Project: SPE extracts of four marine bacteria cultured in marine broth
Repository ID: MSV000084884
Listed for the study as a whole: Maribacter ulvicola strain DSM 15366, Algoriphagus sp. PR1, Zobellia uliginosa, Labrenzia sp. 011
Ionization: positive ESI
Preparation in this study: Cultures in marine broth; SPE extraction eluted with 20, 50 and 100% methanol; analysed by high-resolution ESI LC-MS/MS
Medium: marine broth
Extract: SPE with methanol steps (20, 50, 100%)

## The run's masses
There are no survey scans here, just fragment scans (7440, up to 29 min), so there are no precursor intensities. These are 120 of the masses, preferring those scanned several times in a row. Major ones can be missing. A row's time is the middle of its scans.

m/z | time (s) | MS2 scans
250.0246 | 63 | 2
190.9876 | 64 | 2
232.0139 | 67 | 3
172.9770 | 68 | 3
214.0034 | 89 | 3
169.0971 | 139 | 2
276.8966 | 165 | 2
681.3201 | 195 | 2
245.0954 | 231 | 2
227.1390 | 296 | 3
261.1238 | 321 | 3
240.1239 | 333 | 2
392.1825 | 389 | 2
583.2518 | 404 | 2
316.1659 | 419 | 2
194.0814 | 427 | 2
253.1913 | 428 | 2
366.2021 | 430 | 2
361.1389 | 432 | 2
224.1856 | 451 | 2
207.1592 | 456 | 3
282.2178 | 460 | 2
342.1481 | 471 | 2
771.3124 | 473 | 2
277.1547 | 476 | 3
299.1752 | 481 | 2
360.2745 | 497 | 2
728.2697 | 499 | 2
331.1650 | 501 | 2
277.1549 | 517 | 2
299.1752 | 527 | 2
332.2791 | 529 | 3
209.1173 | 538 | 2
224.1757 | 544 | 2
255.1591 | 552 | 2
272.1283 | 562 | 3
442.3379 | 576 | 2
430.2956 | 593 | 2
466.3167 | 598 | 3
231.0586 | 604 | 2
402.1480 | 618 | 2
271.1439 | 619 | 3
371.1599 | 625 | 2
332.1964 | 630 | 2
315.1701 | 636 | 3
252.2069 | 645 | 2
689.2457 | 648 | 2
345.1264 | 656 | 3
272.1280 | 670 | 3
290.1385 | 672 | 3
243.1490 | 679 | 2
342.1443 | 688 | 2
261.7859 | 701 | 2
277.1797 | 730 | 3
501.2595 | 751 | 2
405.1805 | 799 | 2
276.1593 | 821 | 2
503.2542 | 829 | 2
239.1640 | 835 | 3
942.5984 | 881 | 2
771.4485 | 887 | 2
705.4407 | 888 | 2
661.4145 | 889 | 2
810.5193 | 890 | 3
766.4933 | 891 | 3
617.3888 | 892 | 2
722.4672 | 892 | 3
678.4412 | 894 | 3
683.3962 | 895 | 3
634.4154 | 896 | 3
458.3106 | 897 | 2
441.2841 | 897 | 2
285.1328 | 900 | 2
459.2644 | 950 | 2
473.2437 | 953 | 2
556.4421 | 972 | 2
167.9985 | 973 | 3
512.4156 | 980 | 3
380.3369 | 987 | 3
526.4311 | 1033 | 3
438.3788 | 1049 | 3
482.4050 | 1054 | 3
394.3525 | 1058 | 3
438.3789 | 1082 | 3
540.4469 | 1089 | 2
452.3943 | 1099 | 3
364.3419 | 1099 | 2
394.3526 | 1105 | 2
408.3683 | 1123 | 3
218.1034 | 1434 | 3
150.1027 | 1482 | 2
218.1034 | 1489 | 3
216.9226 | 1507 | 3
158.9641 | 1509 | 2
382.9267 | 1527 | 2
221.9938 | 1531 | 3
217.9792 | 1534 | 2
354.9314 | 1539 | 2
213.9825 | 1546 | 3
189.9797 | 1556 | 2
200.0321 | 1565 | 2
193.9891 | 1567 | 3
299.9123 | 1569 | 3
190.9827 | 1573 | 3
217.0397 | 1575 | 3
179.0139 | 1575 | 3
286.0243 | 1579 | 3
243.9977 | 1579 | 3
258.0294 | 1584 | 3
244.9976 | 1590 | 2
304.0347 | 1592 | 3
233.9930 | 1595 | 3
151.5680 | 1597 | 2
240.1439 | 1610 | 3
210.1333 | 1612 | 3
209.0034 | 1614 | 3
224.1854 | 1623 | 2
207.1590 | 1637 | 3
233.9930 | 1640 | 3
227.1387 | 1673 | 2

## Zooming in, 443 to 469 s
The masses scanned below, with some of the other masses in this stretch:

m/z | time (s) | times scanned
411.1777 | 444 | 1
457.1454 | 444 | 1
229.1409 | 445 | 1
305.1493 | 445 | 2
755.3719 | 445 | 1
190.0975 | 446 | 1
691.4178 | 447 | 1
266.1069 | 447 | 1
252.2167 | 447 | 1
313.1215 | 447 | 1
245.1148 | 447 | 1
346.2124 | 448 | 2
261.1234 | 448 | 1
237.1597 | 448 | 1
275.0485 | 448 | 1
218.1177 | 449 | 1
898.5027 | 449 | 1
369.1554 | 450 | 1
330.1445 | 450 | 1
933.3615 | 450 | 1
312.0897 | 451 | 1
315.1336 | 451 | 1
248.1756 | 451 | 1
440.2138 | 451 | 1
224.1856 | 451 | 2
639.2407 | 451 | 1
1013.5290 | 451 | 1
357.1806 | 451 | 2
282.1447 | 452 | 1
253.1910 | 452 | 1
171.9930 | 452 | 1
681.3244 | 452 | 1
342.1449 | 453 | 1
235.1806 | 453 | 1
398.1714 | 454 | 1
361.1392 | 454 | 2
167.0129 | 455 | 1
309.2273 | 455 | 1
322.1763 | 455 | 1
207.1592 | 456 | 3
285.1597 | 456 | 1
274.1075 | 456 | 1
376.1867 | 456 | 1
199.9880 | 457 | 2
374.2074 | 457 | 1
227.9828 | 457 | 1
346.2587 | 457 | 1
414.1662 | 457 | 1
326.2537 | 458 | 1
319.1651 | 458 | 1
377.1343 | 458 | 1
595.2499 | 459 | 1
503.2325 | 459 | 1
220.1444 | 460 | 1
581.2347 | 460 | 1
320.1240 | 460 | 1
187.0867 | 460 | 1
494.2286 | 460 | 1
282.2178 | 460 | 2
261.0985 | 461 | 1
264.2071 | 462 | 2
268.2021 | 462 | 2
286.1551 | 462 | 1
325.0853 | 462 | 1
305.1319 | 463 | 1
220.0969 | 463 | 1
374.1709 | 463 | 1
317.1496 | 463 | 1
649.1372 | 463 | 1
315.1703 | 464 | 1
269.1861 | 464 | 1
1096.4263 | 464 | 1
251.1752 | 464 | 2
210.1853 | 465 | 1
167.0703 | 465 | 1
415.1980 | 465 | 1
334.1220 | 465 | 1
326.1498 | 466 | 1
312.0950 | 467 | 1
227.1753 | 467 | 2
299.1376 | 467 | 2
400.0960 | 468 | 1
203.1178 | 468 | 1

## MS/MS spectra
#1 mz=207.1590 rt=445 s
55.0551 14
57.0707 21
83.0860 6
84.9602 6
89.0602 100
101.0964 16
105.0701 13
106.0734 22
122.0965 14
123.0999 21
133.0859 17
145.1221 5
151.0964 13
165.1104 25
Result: Likely Triethylene glycol monobutyl ether, CCCCOCCOCCOCCO (C10H22O4, [M+H]+). Class: Organooxygen compounds.
Peak formulas, by exact mass:
55.0551 C4H7+
57.0707 C4H9+ (*CCCC)
83.0860 C6H11+
89.0602 C4H9O2+ (*CCOCCO)
101.0964 C6H13O+ (*CCOCCCC)
105.0701 C8H9+
133.0859 C6H13O3+ (*CCOCCOCCO)
145.1221 C8H17O2+ (*CCOCCOCCCC)
151.0964 C6H15O4+ (*OCCOCCOCCO)
Chance of each structure for C10H22O4 [M+H]+:
0.83 Triethylene glycol monobutyl ether, CCCCOCCOCCOCCO
0.17 none of these

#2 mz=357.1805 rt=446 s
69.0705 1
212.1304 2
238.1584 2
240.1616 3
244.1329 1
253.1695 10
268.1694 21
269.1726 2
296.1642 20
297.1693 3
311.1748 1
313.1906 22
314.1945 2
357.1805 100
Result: Composition C20H25N2O4+; not identified further.
Peak formulas, by exact mass:
69.0705 C5H9+
238.1584 C17H20N+
240.1616 C16H20N2+•
244.1329 C15H18NO2+
253.1695 C17H21N2+
268.1694 C18H22NO+
296.1642 C19H22NO2+
311.1748 C19H23N2O2+
313.1906 C19H25N2O2+
357.1805 precursor

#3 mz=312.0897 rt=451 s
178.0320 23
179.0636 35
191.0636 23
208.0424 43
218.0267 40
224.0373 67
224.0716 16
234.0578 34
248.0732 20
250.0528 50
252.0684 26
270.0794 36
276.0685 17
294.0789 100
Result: Likely formula C14H17NO5S ([M+H]+, ion C14H18NO5S+).
Peak formulas, by exact mass:
178.0320 C9H8NOS+
208.0424 C10H10NO2S+
218.0267 C11H8NO2S+
224.0373 C10H10NO3S+
234.0578 C12H12NO2S+
248.0732 C13H14NO2S+
250.0528 C12H12NO3S+
252.0684 C12H14NO3S+
270.0794 C12H16NO4S+
276.0685 C14H14NO3S+
294.0789 C14H16NO4S+

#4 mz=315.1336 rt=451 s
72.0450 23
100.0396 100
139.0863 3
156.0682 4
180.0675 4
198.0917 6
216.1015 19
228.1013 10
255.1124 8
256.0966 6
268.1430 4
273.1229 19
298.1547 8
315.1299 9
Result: Composition C17H19N2O4+; not identified further.
Peak formulas, by exact mass:
72.0450 C3H6NO+
100.0396 C4H6NO2+
198.0917 C13H12NO+
216.1015 C13H14NO2+
228.1013 C14H14NO2+
255.1124 C15H15N2O2+
256.0966 C15H14NO3+
273.1229 C15H17N2O3+

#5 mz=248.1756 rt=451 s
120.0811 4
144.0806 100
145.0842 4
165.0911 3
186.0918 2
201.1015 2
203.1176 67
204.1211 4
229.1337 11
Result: Tentatively tryptamine-C4:0, CCCC(=O)NCCc1c[nH]c2ccccc12 or a related isomer (C14H18N2O, [M+NH4]+). Class: Indoles and derivatives.
Peak formulas, by exact mass:
144.0806 C10H10N+
203.1176 C12H15N2O+
Chance of each structure for C14H18N2O [M+NH4]+:
0.19 tryptamine-C4:0, CCCC(=O)NCCc1c[nH]c2ccccc12
0.81 none of these

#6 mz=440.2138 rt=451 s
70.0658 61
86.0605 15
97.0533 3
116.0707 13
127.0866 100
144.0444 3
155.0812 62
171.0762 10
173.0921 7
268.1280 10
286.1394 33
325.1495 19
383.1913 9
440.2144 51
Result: Tentatively NCC(=O)N1CCCC1C(=O)N1CC(O)CC1C(=O)NCC(=O)N1CCCC1C(=O)O or a related isomer (C19H29N5O7, [M+H]+).
Peak formulas, by exact mass:
70.0658 C4H8N+
86.0605 C4H8NO+
116.0707 C5H10NO2+
127.0866 C6H11N2O+
155.0812 C7H11N2O2+
171.0762 C7H11N2O3+
173.0921 C7H13N2O3+
268.1280 C12H18N3O4+
286.1394 C12H20N3O5+
325.1495 C14H21N4O5+
383.1913 C17H27N4O6+
440.2144 precursor
Chance of each structure for C19H29N5O7 [M+H]+:
0.41 NCC(=O)N1CCCC1C(=O)N1CC(O)CC1C(=O)NCC(=O)N1CCCC1C(=O)O
0.59 none of these

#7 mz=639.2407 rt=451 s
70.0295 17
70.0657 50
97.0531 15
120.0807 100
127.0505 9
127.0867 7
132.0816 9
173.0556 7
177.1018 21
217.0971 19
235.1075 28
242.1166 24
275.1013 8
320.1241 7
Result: Low-mass fragments fit 173.0556 C6H9N2O4+, 132.0816 C9H10N+, 127.0867 C6H11N2O+, 120.0807 C8H10N+, 70.0657 C4H8N+, 70.0295 C3H4NO+. Commonly read as 120.0807 (phenylalanine immonium), 70.0657 (proline immonium), though other structures fit. Formula candidates: C29H39N2O14+, score 0.17. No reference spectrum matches.

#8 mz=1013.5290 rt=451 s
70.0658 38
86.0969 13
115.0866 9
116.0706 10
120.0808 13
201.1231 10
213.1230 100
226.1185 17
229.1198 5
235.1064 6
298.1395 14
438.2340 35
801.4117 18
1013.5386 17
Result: Low-mass fragments fit 120.0808 C8H10N+, 116.0706 C5H10NO2+, 115.0866 C5H11N2O+, 86.0969 C5H12N+, 70.0658 C4H8N+. Commonly read as 70.0658 (proline immonium), though other structures fit. No formula scored well. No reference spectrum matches.

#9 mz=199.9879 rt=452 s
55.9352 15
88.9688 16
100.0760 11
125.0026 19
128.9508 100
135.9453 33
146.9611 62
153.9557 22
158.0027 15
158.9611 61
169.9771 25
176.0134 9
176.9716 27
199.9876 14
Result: Reads as inorganic or metal-containing ion.

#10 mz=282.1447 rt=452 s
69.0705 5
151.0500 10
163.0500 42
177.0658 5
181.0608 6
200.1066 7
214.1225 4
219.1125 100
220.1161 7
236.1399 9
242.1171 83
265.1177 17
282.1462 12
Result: Likely formula C13H19N3O4 ([M+H]+, ion C13H20N3O4+). Class: Carboxylic acids and derivatives.
Peak formulas, by exact mass:
69.0705 C5H9+
151.0500 C7H7N2O2+
163.0500 C8H7N2O2+
177.0658 C9H9N2O2+
181.0608 C8H9N2O3+
219.1125 C12H15N2O2+
236.1399 C12H18N3O2+
265.1177 C13H17N2O4+
282.1462 precursor

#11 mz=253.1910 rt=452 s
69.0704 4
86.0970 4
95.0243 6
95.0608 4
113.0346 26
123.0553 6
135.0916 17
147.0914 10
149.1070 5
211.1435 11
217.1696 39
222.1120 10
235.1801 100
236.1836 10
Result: Likely formula C14H24N2O2 ([M+H]+, ion C14H25N2O2+). Class: Organooxygen compounds.
Peak formulas, by exact mass:
95.0243 C4H3N2O+
113.0346 C4H5N2O2+
123.0553 C6H7N2O+
135.0916 C8H11N2+
149.1070 C9H13N2+
211.1435 C11H19N2O2+
217.1696 C14H21N2+
235.1801 C14H23N2O+

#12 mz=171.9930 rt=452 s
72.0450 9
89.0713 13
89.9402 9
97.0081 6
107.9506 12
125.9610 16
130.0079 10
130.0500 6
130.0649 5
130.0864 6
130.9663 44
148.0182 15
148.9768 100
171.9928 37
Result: Reads as inorganic or metal-containing ion.

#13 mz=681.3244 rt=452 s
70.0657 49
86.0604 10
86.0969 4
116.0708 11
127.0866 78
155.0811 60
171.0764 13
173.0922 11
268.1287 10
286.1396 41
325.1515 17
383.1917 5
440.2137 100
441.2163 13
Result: Low-mass fragments fit 171.0764 C7H11N2O3+, 116.0708 C5H10NO2+, 86.0604 C4H8NO+, 70.0657 C4H8N+. Commonly read as 70.0657 (proline immonium), though other structures fit. No formula scored well. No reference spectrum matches.

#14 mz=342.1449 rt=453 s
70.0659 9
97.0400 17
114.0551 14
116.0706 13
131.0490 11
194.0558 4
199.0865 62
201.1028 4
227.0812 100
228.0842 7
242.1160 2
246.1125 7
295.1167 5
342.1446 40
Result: Likely formula C18H19N3O4 ([M+H]+, ion C18H20N3O4+).
Peak formulas, by exact mass:
70.0659 C4H8N+
97.0400 C4H5N2O+
114.0551 C5H8NO2+
116.0706 C5H10NO2+
131.0490 C9H7O+
199.0865 C12H11N2O+
227.0812 C13H11N2O2+
246.1125 C14H16NO3+
342.1446 precursor

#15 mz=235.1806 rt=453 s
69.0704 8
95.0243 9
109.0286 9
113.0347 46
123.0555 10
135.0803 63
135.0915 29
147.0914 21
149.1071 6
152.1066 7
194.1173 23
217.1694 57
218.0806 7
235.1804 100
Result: Elutes with scan 11, and together they fit one molecule, C14H24N2O2, as [M+H]+ there and [M+H-H2O]+ here. So this ion is probably C14H23N2O+.
Peak formulas, by exact mass:
69.0704 C5H9+
95.0243 C4H3N2O+
123.0555 C6H7N2O+
135.0803 C9H11O+
135.0915 C8H11N2+
147.0914 C9H11N2+
149.1071 C9H13N2+
152.1066 C9H14NO+
217.1694 C14H21N2+
235.1804 precursor

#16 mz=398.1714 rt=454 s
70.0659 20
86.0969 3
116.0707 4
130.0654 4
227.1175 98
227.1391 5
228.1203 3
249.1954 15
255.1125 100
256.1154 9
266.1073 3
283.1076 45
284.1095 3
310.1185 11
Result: Likely formula C21H23N3O5 ([M+H]+, ion C21H24N3O5+). Class: Carboxylic acids and derivatives.
Peak formulas, by exact mass:
70.0659 C4H8N+
116.0707 C5H10NO2+
130.0654 C9H8N+
227.1175 C14H15N2O+
227.1391 C11H19N2O3+
255.1125 C15H15N2O2+
283.1076 C16H15N2O3+
310.1185 C17H16N3O3+

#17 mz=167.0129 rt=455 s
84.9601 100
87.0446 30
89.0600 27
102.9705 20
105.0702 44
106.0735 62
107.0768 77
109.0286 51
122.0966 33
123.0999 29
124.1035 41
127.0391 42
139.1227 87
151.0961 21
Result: Low-mass fragments fit 87.0446 C4H7O2+. No formula scored well. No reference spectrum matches.

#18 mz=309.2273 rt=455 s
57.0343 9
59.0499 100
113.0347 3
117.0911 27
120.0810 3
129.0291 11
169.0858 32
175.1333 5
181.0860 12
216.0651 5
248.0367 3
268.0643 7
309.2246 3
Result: Tentatively PPG (5), CC(O)COC(C)COC(C)COC(C)COC(C)CO or a related isomer (C15H32O6, [M+H]+). Another ion of the same compound would help confirm this.
Peak formulas, by exact mass:
57.0343 C3H5O+
59.0499 C3H7O+
117.0911 C6H13O2+
169.0858 C9H13O3+
175.1333 C9H19O3+
309.2246 precursor

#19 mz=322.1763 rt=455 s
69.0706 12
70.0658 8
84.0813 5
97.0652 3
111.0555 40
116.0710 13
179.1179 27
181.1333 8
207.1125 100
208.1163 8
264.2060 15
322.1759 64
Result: Likely formula C16H23N3O4 ([M+H]+, ion C16H24N3O4+).
Peak formulas, by exact mass:
69.0706 C5H9+
70.0658 C4H8N+
84.0813 C5H10N+
111.0555 C5H7N2O+
116.0710 C5H10NO2+
179.1179 C10H15N2O+
181.1333 C10H17N2O+
207.1125 C11H15N2O2+
322.1759 precursor

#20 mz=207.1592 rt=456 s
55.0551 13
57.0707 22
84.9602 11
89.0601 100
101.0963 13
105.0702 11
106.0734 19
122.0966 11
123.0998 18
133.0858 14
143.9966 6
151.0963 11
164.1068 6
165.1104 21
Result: Likely Triethylene glycol monobutyl ether, CCCCOCCOCCOCCO (C10H22O4, [M+H]+). Class: Organooxygen compounds.
Peak formulas, by exact mass:
55.0551 C4H7+
57.0707 C4H9+ (*CCCC)
89.0601 C4H9O2+ (*CCOCCO)
101.0963 C6H13O+ (*CCOCCCC)
105.0702 C8H9+
133.0858 C6H13O3+ (*CCOCCOCCO)
151.0963 C6H15O4+ (*OCCOCCOCCO)
Chance of each structure for C10H22O4 [M+H]+:
0.83 Triethylene glycol monobutyl ether, CCCCOCCOCCOCCO
0.17 none of these

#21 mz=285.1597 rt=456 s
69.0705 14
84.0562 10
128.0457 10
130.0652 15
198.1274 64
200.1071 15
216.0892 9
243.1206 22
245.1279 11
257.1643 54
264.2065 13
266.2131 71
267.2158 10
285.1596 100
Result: Likely formula C17H20N2O2 ([M+H]+, ion C17H21N2O2+).
Peak formulas, by exact mass:
69.0705 C5H9+
130.0652 C9H8N+
198.1274 C14H16N+
200.1071 C13H14NO+
216.0892 C12H12N2O2+•
245.1279 C14H17N2O2+
257.1643 C16H21N2O+
285.1596 precursor

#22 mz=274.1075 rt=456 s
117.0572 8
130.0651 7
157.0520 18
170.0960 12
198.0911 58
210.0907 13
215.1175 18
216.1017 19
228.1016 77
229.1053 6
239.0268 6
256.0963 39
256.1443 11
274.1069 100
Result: Likely formula C15H15NO4 ([M+H]+, ion C15H16NO4+).
Peak formulas, by exact mass:
117.0572 C8H7N+•
130.0651 C9H8N+
157.0520 C10H7NO+•
170.0960 C12H12N+
198.0911 C13H12NO+
210.0907 C14H12NO+
216.1017 C13H14NO2+
228.1016 C14H14NO2+
256.0963 C15H14NO3+
274.1069 precursor

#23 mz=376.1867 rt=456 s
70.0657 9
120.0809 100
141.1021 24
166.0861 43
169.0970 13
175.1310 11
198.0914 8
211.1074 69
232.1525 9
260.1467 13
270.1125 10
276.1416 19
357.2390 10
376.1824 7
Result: Likely formula C19H25N3O5 ([M+H]+, ion C19H26N3O5+). Class: Carboxylic acids and derivatives.
Peak formulas, by exact mass:
70.0657 C4H8N+
120.0809 C8H10N+
141.1021 C7H13N2O+
166.0861 C9H12NO2+
169.0970 C8H13N2O2+
198.0914 C13H12NO+
211.1074 C10H15N2O3+
270.1125 C16H16NO3+
376.1824 precursor
Chance of each structure for C19H25N3O5 [M+H]+:
0.22 CC(C)CC1NC(=O)C(CC(=O)NC(Cc2ccccc2)C(=O)O)NC1=O (in silico)
0.78 none of these

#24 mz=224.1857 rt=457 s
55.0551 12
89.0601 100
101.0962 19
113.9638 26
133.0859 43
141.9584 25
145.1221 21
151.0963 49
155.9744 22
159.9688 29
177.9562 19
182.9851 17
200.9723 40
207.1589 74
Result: This mass peaks at the same time as that of scan 1, and the two masses fit one molecule, C10H22O4, as [M+H]+ there and [M+NH4]+ here. [M+NH4]+ of C10H22O4: Triethylene glycol monobutyl ether, CCCCOCCOCCOCCO. Class: Organooxygen compounds.
Peak formulas, by exact mass:
55.0551 C4H7+
89.0601 C4H9O2+ (*CCOCCO)
101.0962 C6H13O+ (*CCOCCCC)
145.1221 C8H17O2+ (*CCOCCOCCCC)
151.0963 C6H15O4+ (*OCCOCCOCCO)
207.1589 C10H23O4+
Chance of each structure for C10H22O4 [M+NH4]+:
0.98 Triethylene glycol monobutyl ether, CCCCOCCOCCOCCO
0.02 none of these

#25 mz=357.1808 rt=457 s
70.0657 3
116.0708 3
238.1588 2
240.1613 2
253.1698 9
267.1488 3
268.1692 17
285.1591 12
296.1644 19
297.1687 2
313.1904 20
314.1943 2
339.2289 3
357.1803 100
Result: Composition C20H25N2O4+; not identified further.
Peak formulas, by exact mass:
70.0657 C4H8N+
116.0708 C5H10NO2+
238.1588 C17H20N+
240.1613 C16H20N2+•
253.1698 C17H21N2+
267.1488 C17H19N2O+
268.1692 C18H22NO+
285.1591 C17H21N2O2+
296.1644 C19H22NO2+
313.1904 C19H25N2O2+
357.1803 precursor

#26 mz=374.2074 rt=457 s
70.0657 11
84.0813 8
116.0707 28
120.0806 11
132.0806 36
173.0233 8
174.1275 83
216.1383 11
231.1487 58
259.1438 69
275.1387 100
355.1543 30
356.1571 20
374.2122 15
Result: Composition C20H28N3O4+; not identified further. Another ion of the same compound would help confirm this.
Peak formulas, by exact mass:
70.0657 C4H8N+
84.0813 C5H10N+
116.0707 C5H10NO2+
120.0806 C8H10N+
132.0806 C9H10N+
174.1275 C12H16N+
216.1383 C14H18NO+
231.1487 C14H19N2O+
259.1438 C15H19N2O2+
275.1387 C15H19N2O3+

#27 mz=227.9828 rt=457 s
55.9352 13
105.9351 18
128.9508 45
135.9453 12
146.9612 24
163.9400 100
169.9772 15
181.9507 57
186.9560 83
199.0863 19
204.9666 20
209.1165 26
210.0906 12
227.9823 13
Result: Reads as inorganic or metal-containing ion.

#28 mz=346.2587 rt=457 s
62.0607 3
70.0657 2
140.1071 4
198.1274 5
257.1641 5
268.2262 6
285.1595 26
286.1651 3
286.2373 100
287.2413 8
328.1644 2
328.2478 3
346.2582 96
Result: Tentative composition C18H36NO5+.
Peak formulas, by exact mass:
140.1071 C8H14NO+
268.2262 C16H30NO2+
286.2373 C16H32NO3+
346.2582 precursor

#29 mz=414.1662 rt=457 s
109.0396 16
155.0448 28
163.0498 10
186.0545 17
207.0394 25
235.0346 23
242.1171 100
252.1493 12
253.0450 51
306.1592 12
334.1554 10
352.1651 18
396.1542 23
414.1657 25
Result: Likely formula C21H23N3O6 ([M+H]+, ion C21H24N3O6+).
Peak formulas, by exact mass:
109.0396 C5H5N2O+
155.0448 C6H7N2O3+
163.0498 C8H7N2O2+
186.0545 C11H8NO2+
207.0394 C9H7N2O4+
235.0346 C10H7N2O5+
242.1171 C15H16NO2+
252.1493 C16H18N3+
253.0450 C10H9N2O6+
306.1592 C19H20N3O+
334.1554 C20H20N3O2+
352.1651 C20H22N3O3+
396.1542 C21H22N3O5+
414.1657 precursor

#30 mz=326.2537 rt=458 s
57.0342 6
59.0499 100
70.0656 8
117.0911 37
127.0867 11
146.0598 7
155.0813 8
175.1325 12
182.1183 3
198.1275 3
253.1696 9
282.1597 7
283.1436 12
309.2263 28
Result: Comes out with scan 18, and together they fit one molecule, C15H32O6, as [M+H]+ there and [M+NH4]+ here. Tentatively PPG (5), CC(O)COC(C)COC(C)COC(C)COC(C)CO (C15H32O6, [M+NH4]+). Class: Organooxygen compounds.
Peak formulas, by exact mass:
57.0342 C3H5O+
59.0499 C3H7O+
117.0911 C6H13O2+
175.1325 C9H19O3+
309.2263 C15H33O6+
Chance of each structure for C15H32O6 [M+NH4]+:
0.68 PPG (5), CC(O)COC(C)COC(C)COC(C)COC(C)CO
0.09 OCCCOCCCOCCCOCCCOCCCO
0.03 CC(O)COCC(C)OC(C)COCC(C)OC(C)CO
0.20 none of these

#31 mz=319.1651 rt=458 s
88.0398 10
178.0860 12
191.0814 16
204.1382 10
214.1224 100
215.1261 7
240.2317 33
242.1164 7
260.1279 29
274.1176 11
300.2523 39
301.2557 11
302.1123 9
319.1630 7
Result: Tentative composition C17H23N2O4+.
Peak formulas, by exact mass:
88.0398 C3H6NO2+
178.0860 C10H12NO2+
191.0814 C10H11N2O2+
204.1382 C13H18NO+
214.1224 C14H16NO+
242.1164 C15H16NO2+
260.1279 C15H18NO3+
319.1630 precursor

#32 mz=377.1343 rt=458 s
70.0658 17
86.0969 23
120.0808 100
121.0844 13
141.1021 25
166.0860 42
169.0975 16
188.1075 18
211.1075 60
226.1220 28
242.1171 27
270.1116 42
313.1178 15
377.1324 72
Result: Neutral losses: CH2O2 + H2O to 313.1178. Formula candidates: C18H21N2O7+, score 0.55. The first would be C18H20N2O7 as [M+H]+. If C18H21N2O7+: fragments: 313.1178 C17H17N2O4+, 270.1116 C16H16NO3+, 242.1171 C15H16NO2+, 226.1220 C15H16NO+, 211.1075 C10H15N2O3+, 188.1075 C12H14NO+, 169.0975 C8H13N2O2+, 166.0860 C9H12NO2+, 141.1021 C7H13N2O+, 120.0808 C8H10N+, 86.0969 C5H12N+, 70.0658 C4H8N+. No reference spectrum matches.

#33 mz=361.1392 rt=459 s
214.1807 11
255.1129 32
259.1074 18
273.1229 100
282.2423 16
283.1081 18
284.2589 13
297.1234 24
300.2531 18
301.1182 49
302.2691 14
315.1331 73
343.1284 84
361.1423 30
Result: Likely formula C18H20N2O6 ([M+H]+, ion C18H21N2O6+).
Peak formulas, by exact mass:
255.1129 C15H15N2O2+
259.1074 C14H15N2O3+
273.1229 C15H17N2O3+
283.1081 C16H15N2O3+
297.1234 C17H17N2O3+
301.1182 C16H17N2O4+
315.1331 C17H19N2O4+
343.1284 C18H19N2O5+
361.1423 precursor

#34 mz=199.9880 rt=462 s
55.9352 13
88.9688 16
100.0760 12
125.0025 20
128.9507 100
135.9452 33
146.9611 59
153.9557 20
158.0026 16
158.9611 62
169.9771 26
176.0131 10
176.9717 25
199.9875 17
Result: Reads as inorganic or metal-containing ion.

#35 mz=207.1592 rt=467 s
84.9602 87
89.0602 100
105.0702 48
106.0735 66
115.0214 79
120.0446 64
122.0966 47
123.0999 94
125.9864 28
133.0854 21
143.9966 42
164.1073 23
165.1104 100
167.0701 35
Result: Composition C10H23O4+; not identified further. This scan alone may not settle the call. Much of the strong signal is not assigned to this ion.

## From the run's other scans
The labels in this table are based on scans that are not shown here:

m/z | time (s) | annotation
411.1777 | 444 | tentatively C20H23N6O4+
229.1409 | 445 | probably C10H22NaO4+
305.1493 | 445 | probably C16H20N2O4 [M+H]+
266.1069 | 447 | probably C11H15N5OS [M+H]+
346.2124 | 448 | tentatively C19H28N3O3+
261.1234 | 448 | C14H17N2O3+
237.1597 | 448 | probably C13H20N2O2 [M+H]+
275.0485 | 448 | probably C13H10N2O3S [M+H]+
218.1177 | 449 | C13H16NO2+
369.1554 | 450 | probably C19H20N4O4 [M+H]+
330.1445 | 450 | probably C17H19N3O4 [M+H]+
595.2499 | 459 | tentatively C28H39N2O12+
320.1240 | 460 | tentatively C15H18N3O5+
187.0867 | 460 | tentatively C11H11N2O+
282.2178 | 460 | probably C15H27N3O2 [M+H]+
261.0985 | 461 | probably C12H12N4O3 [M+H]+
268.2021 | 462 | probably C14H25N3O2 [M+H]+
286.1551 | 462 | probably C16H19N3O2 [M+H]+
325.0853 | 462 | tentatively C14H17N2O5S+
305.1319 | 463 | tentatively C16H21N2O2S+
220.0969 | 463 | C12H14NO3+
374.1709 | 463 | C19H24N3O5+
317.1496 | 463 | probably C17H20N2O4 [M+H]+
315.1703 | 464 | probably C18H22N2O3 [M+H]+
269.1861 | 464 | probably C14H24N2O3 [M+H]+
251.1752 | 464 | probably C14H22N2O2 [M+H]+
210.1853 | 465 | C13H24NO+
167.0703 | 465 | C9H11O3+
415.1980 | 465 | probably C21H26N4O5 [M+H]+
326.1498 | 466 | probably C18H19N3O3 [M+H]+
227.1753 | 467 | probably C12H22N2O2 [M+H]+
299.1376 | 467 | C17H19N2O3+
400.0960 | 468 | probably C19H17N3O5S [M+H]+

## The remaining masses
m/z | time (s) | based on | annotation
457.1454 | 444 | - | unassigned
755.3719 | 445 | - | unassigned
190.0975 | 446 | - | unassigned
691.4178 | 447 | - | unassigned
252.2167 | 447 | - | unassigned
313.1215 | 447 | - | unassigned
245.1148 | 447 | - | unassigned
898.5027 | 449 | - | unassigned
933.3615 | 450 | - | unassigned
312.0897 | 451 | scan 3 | probably C14H17NO5S [M+H]+
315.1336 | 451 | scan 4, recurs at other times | C17H19N2O4+ (perhaps background, or a peak's tail)
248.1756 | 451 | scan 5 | tentatively tryptamine-C4:0 or an isomer, C14H18N2O [M+NH4]+
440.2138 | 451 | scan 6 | tentatively NCC(=O)N1CCCC1C(=O)N1CC(O)CC1C(=O)NCC(=O)N1CCCC1C(=O)O or an isomer, C19H29N5O7 [M+H]+
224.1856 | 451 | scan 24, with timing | probably [M+NH4]+ of the molecule that gives 207.1592 (likely Triethylene glycol monobutyl ether), usually a lab contaminant
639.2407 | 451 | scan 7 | unassigned
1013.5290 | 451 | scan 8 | unassigned
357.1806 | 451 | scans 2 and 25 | C20H25N2O4+
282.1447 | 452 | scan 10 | probably C13H19N3O4 [M+H]+
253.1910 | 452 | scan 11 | probably C14H24N2O2 [M+H]+
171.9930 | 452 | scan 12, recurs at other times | probably an inorganic or metal-containing ion (perhaps background, or a peak's tail)
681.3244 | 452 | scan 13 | unassigned
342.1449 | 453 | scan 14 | probably C18H19N3O4 [M+H]+
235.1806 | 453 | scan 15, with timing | probably [M+H-H2O]+ of the molecule that gives 253.1910 (C14H24N2O2)
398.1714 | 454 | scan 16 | probably C21H23N3O5 [M+H]+
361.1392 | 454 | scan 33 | probably C18H20N2O6 [M+H]+
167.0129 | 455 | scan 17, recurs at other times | unassigned (perhaps background, or a peak's tail)
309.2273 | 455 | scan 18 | tentatively PPG (5) or an isomer, C15H32O6 [M+H]+, usually a lab contaminant
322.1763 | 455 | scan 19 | probably C16H23N3O4 [M+H]+
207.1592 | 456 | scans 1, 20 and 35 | likely Triethylene glycol monobutyl ether, C10H22O4 [M+H]+, usually a lab contaminant
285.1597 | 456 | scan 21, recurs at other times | probably C17H20N2O2 [M+H]+ (perhaps background, or a peak's tail)
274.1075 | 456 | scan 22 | probably C15H15NO4 [M+H]+
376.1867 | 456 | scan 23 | probably C19H25N3O5 [M+H]+
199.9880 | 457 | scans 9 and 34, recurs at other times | probably an inorganic or metal-containing ion (perhaps background, or a peak's tail)
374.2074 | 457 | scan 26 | probably C20H28N3O4+
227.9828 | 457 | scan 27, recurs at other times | probably an inorganic or metal-containing ion (perhaps background, or a peak's tail)
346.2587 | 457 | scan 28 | tentatively C18H36NO5+
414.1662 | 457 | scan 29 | probably C21H23N3O6 [M+H]+
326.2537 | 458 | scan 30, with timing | probably [M+NH4]+ of the molecule that gives 309.2273 (tentatively PPG (5) or an isomer), usually a lab contaminant
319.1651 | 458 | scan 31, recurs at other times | tentatively C17H23N2O4+ (perhaps background, or a peak's tail)
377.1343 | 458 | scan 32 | unassigned
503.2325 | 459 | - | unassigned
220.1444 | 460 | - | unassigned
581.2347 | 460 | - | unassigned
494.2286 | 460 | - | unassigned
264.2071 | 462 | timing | probably [M+H-H2O]+ of the molecule that gives 282.2178 (C15H27N3O2)
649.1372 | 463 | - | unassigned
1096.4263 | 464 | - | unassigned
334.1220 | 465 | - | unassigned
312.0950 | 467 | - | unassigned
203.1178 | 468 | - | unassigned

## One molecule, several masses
- At 452 s, 2 masses probably come from one molecule, C14H24N2O2: 253.1910 [M+H]+ and 235.1806 [M+H-H2O]+.
- At 455 s, 2 masses probably come from one molecule, tentatively PPG (5) or an isomer (C15H32O6), usually a lab contaminant: 309.2273 [M+H]+ and 326.2537 [M+NH4]+.
- At 456 s, 2 masses probably come from one molecule, likely Triethylene glycol monobutyl ether (C10H22O4), usually a lab contaminant: 207.1592 [M+H]+ and 224.1856 [M+NH4]+.
- At 460 s, 2 masses probably come from one molecule, C15H27N3O2: 282.2178 [M+H]+ and 264.2071 [M+H-H2O]+.